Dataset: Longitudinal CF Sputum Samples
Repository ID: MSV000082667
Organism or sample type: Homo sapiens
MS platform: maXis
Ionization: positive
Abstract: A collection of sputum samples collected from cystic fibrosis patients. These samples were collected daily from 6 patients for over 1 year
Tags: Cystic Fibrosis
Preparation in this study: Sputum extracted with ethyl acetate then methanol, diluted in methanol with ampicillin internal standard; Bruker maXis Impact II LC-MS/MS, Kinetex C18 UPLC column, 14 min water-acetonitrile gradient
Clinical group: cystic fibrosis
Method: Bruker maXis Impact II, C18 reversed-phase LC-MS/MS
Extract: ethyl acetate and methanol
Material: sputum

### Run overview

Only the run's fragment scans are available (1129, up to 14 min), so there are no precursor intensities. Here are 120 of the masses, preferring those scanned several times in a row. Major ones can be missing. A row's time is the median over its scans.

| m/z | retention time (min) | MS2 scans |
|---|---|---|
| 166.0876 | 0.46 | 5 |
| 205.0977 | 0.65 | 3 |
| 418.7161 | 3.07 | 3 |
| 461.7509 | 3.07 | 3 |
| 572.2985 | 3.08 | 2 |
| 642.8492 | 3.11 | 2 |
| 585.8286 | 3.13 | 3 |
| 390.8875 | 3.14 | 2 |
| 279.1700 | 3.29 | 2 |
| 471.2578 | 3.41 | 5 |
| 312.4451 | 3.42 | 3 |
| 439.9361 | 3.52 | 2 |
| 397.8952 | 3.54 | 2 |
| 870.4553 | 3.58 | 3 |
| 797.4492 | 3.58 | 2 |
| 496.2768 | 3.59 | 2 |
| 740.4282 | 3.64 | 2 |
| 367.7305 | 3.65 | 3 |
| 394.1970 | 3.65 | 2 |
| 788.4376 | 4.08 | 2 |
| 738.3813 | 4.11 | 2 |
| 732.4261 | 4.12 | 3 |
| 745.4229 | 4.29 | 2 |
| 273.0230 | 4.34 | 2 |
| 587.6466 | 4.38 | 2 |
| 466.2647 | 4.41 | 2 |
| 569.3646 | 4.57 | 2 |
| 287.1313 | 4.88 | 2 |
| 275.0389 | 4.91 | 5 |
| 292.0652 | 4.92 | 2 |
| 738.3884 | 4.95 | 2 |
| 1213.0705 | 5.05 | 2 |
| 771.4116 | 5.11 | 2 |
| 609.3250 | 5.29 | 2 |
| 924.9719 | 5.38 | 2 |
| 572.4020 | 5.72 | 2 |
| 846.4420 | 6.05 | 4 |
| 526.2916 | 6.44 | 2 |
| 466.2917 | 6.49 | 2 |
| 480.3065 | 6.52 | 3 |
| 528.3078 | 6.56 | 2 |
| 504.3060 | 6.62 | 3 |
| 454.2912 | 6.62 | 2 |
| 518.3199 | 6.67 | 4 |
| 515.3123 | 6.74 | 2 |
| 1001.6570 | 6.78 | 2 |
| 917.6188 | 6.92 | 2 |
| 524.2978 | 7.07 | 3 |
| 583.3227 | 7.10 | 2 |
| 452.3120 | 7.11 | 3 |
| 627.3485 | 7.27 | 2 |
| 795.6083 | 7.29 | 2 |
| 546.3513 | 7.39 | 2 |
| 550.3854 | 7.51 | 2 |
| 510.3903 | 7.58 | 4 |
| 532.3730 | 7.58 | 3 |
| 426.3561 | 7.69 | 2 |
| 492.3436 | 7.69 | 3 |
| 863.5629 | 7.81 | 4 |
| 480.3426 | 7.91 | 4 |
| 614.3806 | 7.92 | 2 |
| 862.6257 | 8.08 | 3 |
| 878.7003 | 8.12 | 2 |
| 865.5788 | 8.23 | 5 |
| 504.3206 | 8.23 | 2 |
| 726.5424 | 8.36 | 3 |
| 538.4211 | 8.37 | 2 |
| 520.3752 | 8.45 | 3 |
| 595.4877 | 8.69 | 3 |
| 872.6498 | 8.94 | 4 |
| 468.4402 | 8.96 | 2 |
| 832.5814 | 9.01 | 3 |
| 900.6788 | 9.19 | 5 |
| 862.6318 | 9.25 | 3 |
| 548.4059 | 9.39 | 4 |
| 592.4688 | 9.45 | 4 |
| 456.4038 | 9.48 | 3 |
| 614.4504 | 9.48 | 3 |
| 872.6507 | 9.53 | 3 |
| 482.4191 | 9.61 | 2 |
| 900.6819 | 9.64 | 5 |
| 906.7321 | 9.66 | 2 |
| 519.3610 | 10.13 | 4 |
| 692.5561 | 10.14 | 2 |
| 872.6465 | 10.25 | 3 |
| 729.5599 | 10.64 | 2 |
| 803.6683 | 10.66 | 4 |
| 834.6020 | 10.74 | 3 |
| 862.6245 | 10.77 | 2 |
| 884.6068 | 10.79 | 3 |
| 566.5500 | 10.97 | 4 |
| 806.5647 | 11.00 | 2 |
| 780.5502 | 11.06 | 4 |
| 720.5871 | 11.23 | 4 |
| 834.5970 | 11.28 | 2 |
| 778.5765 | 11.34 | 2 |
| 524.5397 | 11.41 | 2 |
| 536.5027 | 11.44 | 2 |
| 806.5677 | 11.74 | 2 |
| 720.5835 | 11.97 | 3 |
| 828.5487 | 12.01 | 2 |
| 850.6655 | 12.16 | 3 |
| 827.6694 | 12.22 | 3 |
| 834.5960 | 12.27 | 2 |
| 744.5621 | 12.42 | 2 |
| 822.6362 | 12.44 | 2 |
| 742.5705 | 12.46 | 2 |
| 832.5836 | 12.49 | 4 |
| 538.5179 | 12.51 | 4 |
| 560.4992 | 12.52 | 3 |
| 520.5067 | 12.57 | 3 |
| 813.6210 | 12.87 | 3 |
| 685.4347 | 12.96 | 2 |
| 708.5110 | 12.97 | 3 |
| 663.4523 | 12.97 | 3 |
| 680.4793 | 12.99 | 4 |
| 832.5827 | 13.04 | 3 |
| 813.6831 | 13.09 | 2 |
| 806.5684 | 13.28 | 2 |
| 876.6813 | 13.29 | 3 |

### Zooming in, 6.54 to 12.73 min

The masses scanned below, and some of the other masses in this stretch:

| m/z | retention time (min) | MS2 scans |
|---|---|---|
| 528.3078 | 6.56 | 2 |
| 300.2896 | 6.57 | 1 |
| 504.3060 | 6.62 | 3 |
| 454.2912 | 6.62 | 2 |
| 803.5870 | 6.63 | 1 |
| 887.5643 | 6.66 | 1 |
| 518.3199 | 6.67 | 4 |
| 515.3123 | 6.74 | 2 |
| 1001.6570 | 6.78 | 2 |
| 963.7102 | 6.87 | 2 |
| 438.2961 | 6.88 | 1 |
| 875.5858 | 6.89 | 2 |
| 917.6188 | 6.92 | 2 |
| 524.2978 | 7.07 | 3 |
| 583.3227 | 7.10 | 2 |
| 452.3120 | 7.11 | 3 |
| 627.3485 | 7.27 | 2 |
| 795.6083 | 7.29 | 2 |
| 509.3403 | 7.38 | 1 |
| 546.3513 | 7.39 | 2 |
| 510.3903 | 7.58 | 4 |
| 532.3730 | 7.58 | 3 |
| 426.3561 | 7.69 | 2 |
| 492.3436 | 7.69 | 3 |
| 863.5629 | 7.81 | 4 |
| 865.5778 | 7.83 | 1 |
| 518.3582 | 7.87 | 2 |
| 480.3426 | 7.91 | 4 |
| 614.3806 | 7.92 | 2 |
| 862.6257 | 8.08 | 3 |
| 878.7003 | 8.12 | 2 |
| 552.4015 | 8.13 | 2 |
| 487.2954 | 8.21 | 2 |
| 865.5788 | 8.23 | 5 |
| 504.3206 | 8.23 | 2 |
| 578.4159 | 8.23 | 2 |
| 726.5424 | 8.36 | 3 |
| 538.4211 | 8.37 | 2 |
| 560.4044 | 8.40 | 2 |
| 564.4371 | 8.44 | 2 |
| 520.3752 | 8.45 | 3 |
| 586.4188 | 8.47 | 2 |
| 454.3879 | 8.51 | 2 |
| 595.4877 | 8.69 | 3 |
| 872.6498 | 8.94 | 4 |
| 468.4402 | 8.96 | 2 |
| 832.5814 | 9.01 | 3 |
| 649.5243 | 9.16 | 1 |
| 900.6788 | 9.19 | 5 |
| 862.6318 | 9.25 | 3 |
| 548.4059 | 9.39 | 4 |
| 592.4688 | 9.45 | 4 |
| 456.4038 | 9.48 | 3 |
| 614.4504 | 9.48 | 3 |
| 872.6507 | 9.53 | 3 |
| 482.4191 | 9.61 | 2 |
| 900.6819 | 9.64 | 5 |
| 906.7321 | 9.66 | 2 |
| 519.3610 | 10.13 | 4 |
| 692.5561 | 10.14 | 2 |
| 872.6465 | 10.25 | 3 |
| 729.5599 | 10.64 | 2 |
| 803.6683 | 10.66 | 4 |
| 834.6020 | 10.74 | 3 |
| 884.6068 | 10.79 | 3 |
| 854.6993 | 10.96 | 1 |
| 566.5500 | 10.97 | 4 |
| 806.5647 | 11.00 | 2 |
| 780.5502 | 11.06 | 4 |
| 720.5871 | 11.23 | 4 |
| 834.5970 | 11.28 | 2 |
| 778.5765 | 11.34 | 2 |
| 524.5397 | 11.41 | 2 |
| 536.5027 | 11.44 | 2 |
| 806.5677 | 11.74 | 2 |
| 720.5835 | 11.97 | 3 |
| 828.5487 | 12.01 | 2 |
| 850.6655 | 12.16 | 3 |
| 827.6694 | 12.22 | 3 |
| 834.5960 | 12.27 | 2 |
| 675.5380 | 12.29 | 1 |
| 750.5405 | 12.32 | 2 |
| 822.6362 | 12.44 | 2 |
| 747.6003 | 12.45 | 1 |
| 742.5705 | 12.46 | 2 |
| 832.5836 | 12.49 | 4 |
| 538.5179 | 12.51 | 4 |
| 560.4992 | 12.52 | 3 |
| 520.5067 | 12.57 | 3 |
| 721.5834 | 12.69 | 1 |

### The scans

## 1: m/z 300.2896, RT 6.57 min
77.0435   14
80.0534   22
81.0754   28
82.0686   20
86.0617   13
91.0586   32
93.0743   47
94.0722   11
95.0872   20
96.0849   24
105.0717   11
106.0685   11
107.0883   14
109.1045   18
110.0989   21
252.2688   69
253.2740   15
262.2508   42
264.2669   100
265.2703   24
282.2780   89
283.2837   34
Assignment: Tentatively the lipid SPB 18:1;O2 (C18H37NO2, [M+H]+). Much of the strong signal is not assigned to this ion.

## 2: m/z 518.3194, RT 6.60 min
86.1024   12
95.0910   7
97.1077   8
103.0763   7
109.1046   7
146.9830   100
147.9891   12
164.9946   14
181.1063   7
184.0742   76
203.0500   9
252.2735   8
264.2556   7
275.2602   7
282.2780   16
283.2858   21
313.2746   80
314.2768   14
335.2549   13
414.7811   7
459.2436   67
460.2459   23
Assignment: Tentatively the lipid LPC 16:0 (C24H50NO7P, [M+Na]+).
Peak assignments: 335.2549 C19H36NaO3+ (loss of C5H14NO4P); 313.2746 C19H37O3+; 282.2780 C18H36NO+; 146.9830 C4H4O4P+

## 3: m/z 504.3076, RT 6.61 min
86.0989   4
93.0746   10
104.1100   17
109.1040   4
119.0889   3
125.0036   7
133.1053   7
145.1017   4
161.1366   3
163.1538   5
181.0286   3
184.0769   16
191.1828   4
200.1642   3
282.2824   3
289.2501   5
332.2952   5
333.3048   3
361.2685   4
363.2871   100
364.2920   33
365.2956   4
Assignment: Composition C25H47NO7P+; not identified further. Class: Glycerophospholipids. A better scan would help confirm this.
Peak assignments: 363.2871 C23H39O3+ (loss of C2H8NO4P); 332.2952 C22H38NO+ (loss of C3H9O6P); 145.1017 C11H13+

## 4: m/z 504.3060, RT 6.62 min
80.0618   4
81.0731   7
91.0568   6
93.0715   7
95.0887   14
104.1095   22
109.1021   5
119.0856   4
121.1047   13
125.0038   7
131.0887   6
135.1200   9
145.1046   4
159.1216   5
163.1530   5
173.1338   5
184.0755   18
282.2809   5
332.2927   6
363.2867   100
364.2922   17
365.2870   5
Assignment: Composition C25H47NO7P+; not identified further. Class: Glycerophospholipids. A better scan would help confirm this.
Peak assignments: 363.2867 C23H39O3+ (loss of C2H8NO4P); 332.2927 C22H38NO+ (loss of C3H9O6P); 184.0755 C12H10NO+; 119.0856 C9H11+

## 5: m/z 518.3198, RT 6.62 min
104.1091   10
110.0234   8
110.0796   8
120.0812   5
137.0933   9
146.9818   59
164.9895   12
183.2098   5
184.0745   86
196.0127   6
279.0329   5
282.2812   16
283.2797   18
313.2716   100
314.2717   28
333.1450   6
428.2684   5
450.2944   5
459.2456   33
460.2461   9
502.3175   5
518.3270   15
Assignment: Tentatively the lipid LPC 16:0 (C24H50NO7P, [M+Na]+).
Peak assignments: 459.2456 C21H41NaO7P+ (loss of C3H9N); 313.2716 C19H37O3+; 183.2098 C13H27+; 146.9818 C2H5NaO4P+; 137.0933 C7H14NaO+; 120.0812 C8H10N+; 110.0234 C5H4NO2+

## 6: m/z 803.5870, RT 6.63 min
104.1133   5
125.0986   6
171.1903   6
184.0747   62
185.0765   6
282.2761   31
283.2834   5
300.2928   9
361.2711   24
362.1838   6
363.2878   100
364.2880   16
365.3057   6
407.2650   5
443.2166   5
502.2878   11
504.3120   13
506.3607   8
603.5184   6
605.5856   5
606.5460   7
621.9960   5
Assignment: Best ion formula, uncertain: C43H84N2O9P+.
Peak assignments: 606.5460 C38H72NO4+ (loss of C5H12NO5P); 506.3607 C26H53NO6P+; 443.2166 C17H36N2O9P+; 363.2878 C23H39O3+; 361.2711 C23H37O3+; 184.0747 C12H10NO+

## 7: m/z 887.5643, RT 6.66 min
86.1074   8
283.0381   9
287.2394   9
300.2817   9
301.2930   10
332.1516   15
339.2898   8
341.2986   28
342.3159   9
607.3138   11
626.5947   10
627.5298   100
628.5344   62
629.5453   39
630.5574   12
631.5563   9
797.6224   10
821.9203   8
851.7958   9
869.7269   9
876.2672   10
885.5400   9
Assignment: Likely the lipid PI 38:4 (C47H83O13P, [M+H]+).
Peak assignments: 630.5574 C41H74O4+•; 629.5453 C41H73O4+; 627.5298 C41H71O4+; 339.2898 C21H39O3+; 332.1516 C19H25O3P+•

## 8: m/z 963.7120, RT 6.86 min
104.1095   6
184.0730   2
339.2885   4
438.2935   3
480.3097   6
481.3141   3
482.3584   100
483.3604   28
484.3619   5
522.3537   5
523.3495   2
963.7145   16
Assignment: Best ion formula, uncertain: C48H105N2O12P2+. This ion alone may not settle the call.
Peak assignments: 963.7145 precursor; 482.3584 C24H53NO6P+

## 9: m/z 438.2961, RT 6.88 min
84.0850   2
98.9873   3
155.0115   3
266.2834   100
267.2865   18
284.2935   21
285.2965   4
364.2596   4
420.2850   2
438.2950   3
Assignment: [M+H]+ of LPE O-16:1, C21H44NO6P; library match, given at the level the spectrum supports.
Peak assignments: 438.2950 precursor; 420.2850 C21H43NO5P+ (loss of H2O); 364.2596 C18H39NO4P+ (loss of C3H6O2); 284.2935 C18H38NO+ (loss of C3H7O5P); 266.2834 C18H36N+ (loss of C3H9O6P)

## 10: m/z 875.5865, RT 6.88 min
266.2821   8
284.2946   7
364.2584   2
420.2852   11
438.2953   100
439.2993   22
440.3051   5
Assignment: Comes out with scan 9, and together they fit one molecule, C21H44NO6P, as [M+H]+ there and [2M+H]+ here. Tentatively the lipid LPE O-16:1 (C21H44NO6P, [2M+H]+). This ion alone may not settle the call.
Peak assignments: 438.2953 C21H45NO6P+; 420.2852 C21H43NO5P+; 284.2946 C18H38NO+; 266.2821 C18H36N+

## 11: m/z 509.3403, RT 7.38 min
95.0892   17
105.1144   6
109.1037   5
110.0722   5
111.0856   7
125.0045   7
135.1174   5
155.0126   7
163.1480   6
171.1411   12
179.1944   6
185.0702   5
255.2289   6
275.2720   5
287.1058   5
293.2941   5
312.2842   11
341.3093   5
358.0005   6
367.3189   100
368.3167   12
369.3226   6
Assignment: Low-mass fragments fit 163.1480 C12H19+, 135.1174 C10H15+.

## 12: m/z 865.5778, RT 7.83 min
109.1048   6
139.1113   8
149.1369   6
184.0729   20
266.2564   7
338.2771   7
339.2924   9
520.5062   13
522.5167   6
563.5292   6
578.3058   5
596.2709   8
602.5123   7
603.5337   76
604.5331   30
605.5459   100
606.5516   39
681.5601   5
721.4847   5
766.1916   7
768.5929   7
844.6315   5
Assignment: Likely formula C45H85O13P ([M+H]+, ion C45H86O13P+). Class: Glycerophospholipids.
Peak assignments: 721.4847 C34H74O13P+ (loss of C11H12); 681.5601 C41H78O5P+ (loss of C4H8O8); 605.5459 C39H73O4+; 603.5337 C39H71O4+; 139.1113 C9H15O+

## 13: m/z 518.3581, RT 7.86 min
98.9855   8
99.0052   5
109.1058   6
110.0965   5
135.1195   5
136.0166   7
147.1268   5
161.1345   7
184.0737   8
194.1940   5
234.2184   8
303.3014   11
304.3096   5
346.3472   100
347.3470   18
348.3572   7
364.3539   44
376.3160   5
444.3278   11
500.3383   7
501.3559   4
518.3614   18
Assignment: Tentatively the lipid LPE O-22:3 (C27H52NO6P, [M+H]+). A better scan would help confirm this.
Peak assignments: 518.3614 precursor; 346.3472 C24H44N+ (loss of C3H9O6P); 184.0737 C5H15NO4P+; 110.0965 C7H12N+

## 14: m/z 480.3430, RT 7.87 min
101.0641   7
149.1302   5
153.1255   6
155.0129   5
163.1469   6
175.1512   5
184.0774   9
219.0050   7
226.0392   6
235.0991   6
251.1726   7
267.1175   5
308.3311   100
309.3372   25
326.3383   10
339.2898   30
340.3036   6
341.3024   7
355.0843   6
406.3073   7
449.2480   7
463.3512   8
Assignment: Best ion formula, uncertain: C24H51NO6P+. Class: Glycerophospholipids.
Peak assignments: 406.3073 C21H45NO4P+ (loss of C3H6O2); 341.3024 C21H41O3+ (loss of C3H10NO3P); 339.2898 C21H39O3+; 308.3311 C21H42N+ (loss of C3H9O6P); 163.1469 C12H19+

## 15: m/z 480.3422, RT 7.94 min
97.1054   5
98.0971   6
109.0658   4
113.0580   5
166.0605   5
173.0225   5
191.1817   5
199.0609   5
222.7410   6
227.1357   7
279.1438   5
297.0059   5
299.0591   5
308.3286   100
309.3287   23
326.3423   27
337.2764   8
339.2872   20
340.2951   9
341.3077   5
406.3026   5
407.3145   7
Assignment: Best ion formula, uncertain: C24H51NO6P+.
Peak assignments: 339.2872 C21H39O3+; 326.3423 C21H44NO+ (loss of C3H7O5P); 308.3286 C21H42N+ (loss of C3H9O6P); 98.0971 C6H12N+

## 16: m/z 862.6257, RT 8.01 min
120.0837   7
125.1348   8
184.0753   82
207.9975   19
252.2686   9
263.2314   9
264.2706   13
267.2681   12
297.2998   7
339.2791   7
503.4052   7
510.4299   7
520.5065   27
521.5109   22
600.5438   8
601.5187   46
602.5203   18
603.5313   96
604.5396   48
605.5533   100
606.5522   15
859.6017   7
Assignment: Tentatively the lipid PC 42:6 (C50H88NO8P, [M+H]+). A better scan would help confirm this.
Peak assignments: 605.5533 C42H71NO+•; 604.5396 C35H75NO4P+; 603.5313 C39H71O4+; 601.5187 C39H69O4+; 600.5438 C36H75NO3P+; 520.5065 C34H66NO2+; 510.4299 C34H56NO2+; 503.4052 C32H55O4+; 267.2681 C18H35O+; 252.2686 C17H34N+; 184.0753 C12H10NO+

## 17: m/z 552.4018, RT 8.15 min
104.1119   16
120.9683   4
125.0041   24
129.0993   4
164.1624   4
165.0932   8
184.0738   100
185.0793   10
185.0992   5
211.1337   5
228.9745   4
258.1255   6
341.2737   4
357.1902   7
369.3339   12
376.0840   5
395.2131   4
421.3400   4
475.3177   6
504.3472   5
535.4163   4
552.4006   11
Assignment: Tentatively the lipid LPC 20:0 (C28H58NO7P, [M+H]+).
Peak assignments: 552.4006 precursor; 475.3177 C25H48O6P+; 369.3339 C23H45O3+ (loss of C5H14NO4P); 184.0738 C5H15NO4P+; 120.9683 C2H2O4P+

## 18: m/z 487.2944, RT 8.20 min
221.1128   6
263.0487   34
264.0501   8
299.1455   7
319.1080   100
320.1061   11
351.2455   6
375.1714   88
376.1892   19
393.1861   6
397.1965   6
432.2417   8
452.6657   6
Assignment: [M+H]+ of C29H43O4P; best candidate, uncertain: CC(C)(C)c1cc2c(c(C(C)(C)C)c1)OP(=O)(O)Oc1c(cc(C(C)(C)C)cc1C(C)(C)C)C2.
Peak assignments: 375.1714 C21H28O4P+ (loss of C8H16); 319.1080 C17H20O4P+ (loss of C12H24)
Possible structures for C29H43O4P [M+H]+ (probability): CC(C)(C)c1cc2c(c(C(C)(C)C)c1)OP(=O)(O)Oc1c(cc(C(C)(C)C)cc1C(C)(C)C)C2 0.55; something else 0.45

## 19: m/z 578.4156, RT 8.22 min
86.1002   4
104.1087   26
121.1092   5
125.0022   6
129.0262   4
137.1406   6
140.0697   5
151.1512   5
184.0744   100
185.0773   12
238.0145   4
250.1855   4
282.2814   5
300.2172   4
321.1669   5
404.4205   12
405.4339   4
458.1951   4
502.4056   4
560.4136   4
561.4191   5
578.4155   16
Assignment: Likely the lipid LPC 22:1 or its isomer PC O-22:1 (C30H60NO7P, [M+H]+).
Peak assignments: 578.4155 precursor; 140.0697 C7H10NO2+

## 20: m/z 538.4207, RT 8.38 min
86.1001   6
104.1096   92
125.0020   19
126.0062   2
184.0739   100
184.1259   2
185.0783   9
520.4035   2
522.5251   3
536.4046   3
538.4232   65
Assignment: Composition C28H61NO6P+; not identified further. A better scan would help confirm this.

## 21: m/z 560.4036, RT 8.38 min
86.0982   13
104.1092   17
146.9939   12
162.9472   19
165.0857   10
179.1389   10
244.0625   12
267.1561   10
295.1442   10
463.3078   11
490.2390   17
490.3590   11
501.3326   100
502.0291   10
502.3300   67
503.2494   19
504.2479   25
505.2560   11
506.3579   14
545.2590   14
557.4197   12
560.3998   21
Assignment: Likely the lipid LPC O-20:0 (C28H60NO6P, [M+Na]+).

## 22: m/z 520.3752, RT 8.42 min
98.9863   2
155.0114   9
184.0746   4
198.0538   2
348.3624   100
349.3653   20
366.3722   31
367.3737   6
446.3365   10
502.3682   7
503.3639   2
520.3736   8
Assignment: Likely the lipid LPE O-22:2 (C27H54NO6P, [M+H]+).
Peak assignments: 520.3736 precursor; 446.3365 C24H49NO4P+ (loss of C3H6O2); 366.3722 C24H48NO+ (loss of C3H7O5P); 348.3624 C24H46N+ (loss of C3H9O6P)

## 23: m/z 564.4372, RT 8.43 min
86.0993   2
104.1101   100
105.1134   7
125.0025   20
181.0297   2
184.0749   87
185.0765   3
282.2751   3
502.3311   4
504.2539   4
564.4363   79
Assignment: Best ion formula, uncertain: C30H63NO6P+. A better scan would help confirm this.

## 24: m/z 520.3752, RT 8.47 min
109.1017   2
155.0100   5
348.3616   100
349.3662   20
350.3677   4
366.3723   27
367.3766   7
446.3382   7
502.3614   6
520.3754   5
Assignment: Likely the lipid LPE O-22:2 (C27H54NO6P, [M+H]+).
Peak assignments: 520.3754 precursor; 502.3614 C27H53NO5P+ (loss of H2O); 446.3382 C24H49NO4P+ (loss of C3H6O2); 366.3723 C24H48NO+ (loss of C3H7O5P); 348.3616 C24H46N+ (loss of C3H9O6P); 155.0100 C3H8O5P+

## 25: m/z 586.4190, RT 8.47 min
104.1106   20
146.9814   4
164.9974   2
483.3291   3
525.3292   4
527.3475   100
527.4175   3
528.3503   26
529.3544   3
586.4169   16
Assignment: Tentatively the lipid LPC O-22:1 (C30H62NO6P, [M+Na]+). A better scan would help confirm this.
Peak assignments: 586.4169 precursor; 527.3475 C27H53NaO6P+ (loss of C3H9N); 146.9814 C2H5NaO4P+

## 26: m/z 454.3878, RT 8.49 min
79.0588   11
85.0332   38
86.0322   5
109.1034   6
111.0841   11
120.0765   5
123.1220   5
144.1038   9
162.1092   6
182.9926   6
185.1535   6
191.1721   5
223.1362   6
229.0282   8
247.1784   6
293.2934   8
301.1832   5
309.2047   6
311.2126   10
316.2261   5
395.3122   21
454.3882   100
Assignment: Composition C27H52NO4+; not identified further.

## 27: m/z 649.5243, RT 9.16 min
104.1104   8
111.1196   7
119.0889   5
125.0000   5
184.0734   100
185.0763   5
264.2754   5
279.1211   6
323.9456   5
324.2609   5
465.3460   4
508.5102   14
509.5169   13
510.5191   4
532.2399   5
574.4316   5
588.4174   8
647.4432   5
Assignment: Best ion formula, uncertain: C35H74N2O6P+.
Peak assignments: 508.5102 C33H66NO2+ (loss of C2H8NO4P); 465.3460 C23H50N2O5P+ (loss of C12H24O); 184.0734 C5H15NO4P+; 125.0000 C2H6O4P+

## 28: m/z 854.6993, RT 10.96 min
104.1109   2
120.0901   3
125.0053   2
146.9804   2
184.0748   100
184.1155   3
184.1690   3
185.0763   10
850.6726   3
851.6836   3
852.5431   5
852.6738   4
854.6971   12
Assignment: Likely the lipid PC O-42:3 (C50H96NO7P, [M+H]+). A better scan would help confirm this.
Peak assignments: 854.6971 precursor; 184.0748 C12H10NO+

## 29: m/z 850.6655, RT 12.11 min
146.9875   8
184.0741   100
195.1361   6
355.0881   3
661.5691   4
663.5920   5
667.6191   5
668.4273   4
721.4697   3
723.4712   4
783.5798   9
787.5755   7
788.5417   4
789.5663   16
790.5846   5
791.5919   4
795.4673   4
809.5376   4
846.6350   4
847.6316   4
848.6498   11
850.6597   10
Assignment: [M+H]+ of PC O-42:5, C50H92NO7P.
Peak assignments: 850.6597 precursor; 791.5919 C47H84O7P+ (loss of C3H9N); 661.5691 C42H78O3P+ (loss of C8H15NO4)

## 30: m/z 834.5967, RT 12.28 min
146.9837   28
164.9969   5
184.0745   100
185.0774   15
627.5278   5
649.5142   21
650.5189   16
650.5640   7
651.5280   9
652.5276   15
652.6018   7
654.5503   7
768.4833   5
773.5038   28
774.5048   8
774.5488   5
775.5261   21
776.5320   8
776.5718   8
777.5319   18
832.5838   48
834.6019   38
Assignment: [M+H]+ of PC 40:6, C48H84NO8P.
Peak assignments: 834.6019 precursor; 777.5319 C44H76NO8P+•; 775.5261 C45H76O8P+ (loss of C3H9N); 652.6018 C44H78NO2+ (loss of C4H7O6P); 146.9837 C4H4O4P+

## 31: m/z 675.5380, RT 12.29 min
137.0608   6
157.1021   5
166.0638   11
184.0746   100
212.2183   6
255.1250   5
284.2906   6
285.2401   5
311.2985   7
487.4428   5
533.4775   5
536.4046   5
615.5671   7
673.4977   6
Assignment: Tentatively the lipid SM 32:1;O2 (C37H75N2O6P, [M+H]+).
Peak assignments: 536.4046 C28H59NO6P+ (loss of C9H17N); 285.2401 C17H33O3+; 184.0746 C12H10NO+; 166.0638 C12H8N+

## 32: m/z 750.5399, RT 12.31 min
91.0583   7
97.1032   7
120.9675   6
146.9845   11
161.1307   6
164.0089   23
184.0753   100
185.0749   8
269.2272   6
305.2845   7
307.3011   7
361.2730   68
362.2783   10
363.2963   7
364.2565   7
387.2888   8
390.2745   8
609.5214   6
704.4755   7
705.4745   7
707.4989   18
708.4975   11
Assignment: Composition C43H77NO7P+; not identified further. Class: Glycerophospholipids.
Peak assignments: 708.4975 C40H71NO7P+ (loss of C3H6); 707.4989 C41H72O7P+ (loss of C2H5N); 609.5214 C41H69O3+ (loss of C2H8NO4P); 390.2745 C20H41NO4P+; 387.2888 C25H39O3+; 361.2730 C23H37O3+; 305.2845 C21H37O+; 269.2272 C20H29+; 184.0753 C12H10NO+; 146.9845 C4H4O4P+; 120.9675 C2H2O4P+

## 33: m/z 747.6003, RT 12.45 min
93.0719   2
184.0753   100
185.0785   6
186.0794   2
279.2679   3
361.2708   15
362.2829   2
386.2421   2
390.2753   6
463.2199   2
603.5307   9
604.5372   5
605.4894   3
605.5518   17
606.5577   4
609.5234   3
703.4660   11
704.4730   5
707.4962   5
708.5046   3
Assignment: Tentatively the lipid SM 36:1;O3 (C41H83N2O7P, [M+H]+). A better scan would help confirm this.
Peak assignments: 390.2753 C20H41NO4P+; 184.0753 C12H10NO+

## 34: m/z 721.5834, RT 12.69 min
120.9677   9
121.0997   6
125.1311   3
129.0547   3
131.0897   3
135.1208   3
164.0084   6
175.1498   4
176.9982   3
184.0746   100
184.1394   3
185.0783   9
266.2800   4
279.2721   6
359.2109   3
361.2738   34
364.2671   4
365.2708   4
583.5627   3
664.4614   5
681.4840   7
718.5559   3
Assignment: Best ion formula, uncertain: C39H82N2O7P+.
Peak assignments: 120.9677 C2H2O4P+

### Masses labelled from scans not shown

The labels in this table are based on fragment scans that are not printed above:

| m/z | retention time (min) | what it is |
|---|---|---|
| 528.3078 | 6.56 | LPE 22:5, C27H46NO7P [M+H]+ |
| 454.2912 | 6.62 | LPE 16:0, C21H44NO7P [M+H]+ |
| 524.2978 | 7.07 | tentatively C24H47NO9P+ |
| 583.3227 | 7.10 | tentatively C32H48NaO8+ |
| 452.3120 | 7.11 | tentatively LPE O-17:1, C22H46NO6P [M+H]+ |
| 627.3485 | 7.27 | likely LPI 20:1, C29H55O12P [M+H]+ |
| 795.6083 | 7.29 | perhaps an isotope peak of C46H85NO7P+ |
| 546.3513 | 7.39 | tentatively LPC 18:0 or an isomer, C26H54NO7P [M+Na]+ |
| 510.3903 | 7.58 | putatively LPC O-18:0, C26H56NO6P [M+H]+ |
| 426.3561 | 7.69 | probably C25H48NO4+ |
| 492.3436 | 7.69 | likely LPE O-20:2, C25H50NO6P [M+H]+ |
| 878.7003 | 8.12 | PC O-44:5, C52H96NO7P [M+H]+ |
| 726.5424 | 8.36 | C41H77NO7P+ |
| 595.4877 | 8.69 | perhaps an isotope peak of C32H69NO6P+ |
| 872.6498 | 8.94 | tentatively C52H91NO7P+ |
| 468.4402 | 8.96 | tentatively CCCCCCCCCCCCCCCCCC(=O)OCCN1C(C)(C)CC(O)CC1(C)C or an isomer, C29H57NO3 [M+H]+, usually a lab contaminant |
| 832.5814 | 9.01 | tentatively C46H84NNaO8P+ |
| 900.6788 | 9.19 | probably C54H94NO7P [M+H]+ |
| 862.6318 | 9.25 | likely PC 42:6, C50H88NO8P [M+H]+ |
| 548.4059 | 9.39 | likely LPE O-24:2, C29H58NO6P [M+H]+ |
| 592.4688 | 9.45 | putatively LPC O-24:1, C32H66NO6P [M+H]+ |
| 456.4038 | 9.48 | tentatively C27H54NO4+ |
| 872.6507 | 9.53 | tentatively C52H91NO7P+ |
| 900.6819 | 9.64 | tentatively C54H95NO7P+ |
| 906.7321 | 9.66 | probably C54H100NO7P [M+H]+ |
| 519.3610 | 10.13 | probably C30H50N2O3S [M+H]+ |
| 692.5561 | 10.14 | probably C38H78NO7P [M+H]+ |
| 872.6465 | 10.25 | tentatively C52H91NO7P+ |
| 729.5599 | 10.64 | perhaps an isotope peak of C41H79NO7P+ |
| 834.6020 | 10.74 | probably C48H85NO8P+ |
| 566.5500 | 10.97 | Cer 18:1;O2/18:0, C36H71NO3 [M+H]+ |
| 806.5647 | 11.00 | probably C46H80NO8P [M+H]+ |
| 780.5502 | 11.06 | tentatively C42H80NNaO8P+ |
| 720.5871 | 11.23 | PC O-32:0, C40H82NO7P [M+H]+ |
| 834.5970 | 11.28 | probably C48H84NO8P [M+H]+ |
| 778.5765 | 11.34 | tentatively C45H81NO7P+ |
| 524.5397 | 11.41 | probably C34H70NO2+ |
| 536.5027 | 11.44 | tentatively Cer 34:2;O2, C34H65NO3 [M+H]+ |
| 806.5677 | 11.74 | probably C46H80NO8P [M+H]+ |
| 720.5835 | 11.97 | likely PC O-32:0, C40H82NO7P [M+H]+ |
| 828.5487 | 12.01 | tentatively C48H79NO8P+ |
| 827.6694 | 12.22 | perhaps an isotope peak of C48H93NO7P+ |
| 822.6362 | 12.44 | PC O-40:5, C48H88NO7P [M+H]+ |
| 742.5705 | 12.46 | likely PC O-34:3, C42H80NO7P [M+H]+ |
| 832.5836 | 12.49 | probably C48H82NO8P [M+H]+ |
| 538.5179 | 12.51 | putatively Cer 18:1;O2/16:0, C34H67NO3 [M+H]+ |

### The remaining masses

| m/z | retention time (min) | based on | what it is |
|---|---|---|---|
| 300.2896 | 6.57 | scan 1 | tentatively SPB 18:1;O2, C18H37NO2 [M+H]+ (the spectrum may be mixed) |
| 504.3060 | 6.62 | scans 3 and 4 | probably C25H47NO7P+ |
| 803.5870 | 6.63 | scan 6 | tentatively C43H84N2O9P+ |
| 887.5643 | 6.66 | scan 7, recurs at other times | likely PI 38:4, C47H83O13P [M+H]+ (perhaps background, or a peak's tail) |
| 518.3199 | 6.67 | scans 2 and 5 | tentatively LPC 16:0, C24H50NO7P [M+Na]+ |
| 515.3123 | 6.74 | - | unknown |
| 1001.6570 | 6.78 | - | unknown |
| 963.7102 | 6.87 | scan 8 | tentatively C48H105N2O12P2+ |
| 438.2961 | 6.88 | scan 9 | putatively LPE O-16:1, C21H44NO6P [M+H]+ |
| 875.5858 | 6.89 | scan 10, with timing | probably [2M+H]+ of the molecule that gives 438.2961 (putatively LPE O-16:1) |
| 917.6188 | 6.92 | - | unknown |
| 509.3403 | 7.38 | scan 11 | unknown |
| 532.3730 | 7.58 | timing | probably [M+Na]+ of the molecule that gives 510.3903 (putatively LPC O-18:0) |
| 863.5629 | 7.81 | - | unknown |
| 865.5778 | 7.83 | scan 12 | probably C45H85O13P [M+H]+ |
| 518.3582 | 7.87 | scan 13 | tentatively LPE O-22:3, C27H52NO6P [M+H]+ |
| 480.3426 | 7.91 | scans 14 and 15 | tentatively C24H51NO6P+ |
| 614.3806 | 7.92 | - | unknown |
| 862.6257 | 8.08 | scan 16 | tentatively PC 42:6, C50H88NO8P [M+H]+ |
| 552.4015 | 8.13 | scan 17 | tentatively LPC 20:0, C28H58NO7P [M+H]+ |
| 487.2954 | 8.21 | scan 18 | tentatively CC(C)(C)c1cc2c(c(C(C)(C)C)c1)OP(=O)(O)Oc1c(cc(C(C)(C)C)cc1C(C)(C)C)C2, C29H43O4P [M+H]+, usually a lab contaminant |
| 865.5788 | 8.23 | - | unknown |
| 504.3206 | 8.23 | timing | probably [M+NH4]+ of the molecule that gives 487.2954 (C29H43O4P), usually a lab contaminant |
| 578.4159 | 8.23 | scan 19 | likely LPC 22:1 or its isomer PC O-22:1, C30H60NO7P [M+H]+ |
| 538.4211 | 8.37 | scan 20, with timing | probably [M+H]+ of the molecule that gives 560.4044 (likely LPC O-20:0) |
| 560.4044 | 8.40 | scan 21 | likely LPC O-20:0, C28H60NO6P [M+Na]+ |
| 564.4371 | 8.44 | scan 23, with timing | probably [M+H]+ of the molecule that gives 586.4188 (tentatively LPC O-22:1) |
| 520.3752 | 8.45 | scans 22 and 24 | likely LPE O-22:2, C27H54NO6P [M+H]+ |
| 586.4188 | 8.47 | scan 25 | tentatively LPC O-22:1, C30H62NO6P [M+Na]+ |
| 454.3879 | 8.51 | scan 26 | probably C27H52NO4+ |
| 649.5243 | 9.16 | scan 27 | tentatively C35H74N2O6P+ |
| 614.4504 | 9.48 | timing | probably [M+Na]+ of the molecule that gives 592.4688 (putatively LPC O-24:1) |
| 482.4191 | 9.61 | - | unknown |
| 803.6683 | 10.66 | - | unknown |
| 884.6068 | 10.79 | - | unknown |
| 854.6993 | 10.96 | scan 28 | likely PC O-42:3, C50H96NO7P [M+H]+ |
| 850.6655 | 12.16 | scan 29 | PC O-42:5, C50H92NO7P [M+H]+ |
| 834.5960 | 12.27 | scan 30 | PC 40:6, C48H84NO8P [M+H]+ |
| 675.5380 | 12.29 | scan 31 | tentatively SM 32:1;O2, C37H75N2O6P [M+H]+ |
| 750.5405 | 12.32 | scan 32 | C43H77NO7P+ |
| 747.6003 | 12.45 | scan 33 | tentatively SM 36:1;O3, C41H83N2O7P [M+H]+ |
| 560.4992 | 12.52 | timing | probably [M+Na]+ of the molecule that gives 538.5179 (putatively Cer 18:1;O2/16:0) |
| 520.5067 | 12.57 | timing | probably [M+H-H2O]+ of the molecule that gives 538.5179 (putatively Cer 18:1;O2/16:0) |
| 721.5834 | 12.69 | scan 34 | tentatively C39H82N2O7P+ |

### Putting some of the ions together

- At 6.88 min, 2 masses probably come from one molecule, putatively LPE O-16:1 (C21H44NO6P): 438.2961 [M+H]+ and 875.5858 [2M+H]+.
- At 7.58 min, 2 masses probably come from one molecule, putatively LPC O-18:0 (C26H56NO6P): 510.3903 [M+H]+ and 532.3730 [M+Na]+.
- At 8.21 min, 2 masses probably come from one molecule, tentatively CC(C)(C)c1cc2c(c(C(C)(C)C)c1)OP(=O)(O)Oc1c(cc(C(C)(C)C)cc1C(C)(C)C)C2 (C29H43O4P), usually a lab contaminant: 487.2954 [M+H]+ and 504.3206 [M+NH4]+.
- At 8.40 min, 2 masses probably come from one molecule, likely LPC O-20:0 (C28H60NO6P): 560.4044 [M+Na]+ and 538.4211 [M+H]+.
- At 8.47 min, 2 masses probably come from one molecule, tentatively LPC O-22:1 (C30H62NO6P): 586.4188 [M+Na]+ and 564.4371 [M+H]+.
- At 9.45 min, 2 masses probably come from one molecule, putatively LPC O-24:1 (C32H66NO6P): 592.4688 [M+H]+ and 614.4504 [M+Na]+.
- At 12.51 min, 3 masses probably come from one molecule, putatively Cer 18:1;O2/16:0 (C34H67NO3): 538.5179 [M+H]+, 560.4992 [M+Na]+ and 520.5067 [M+H-H2O]+.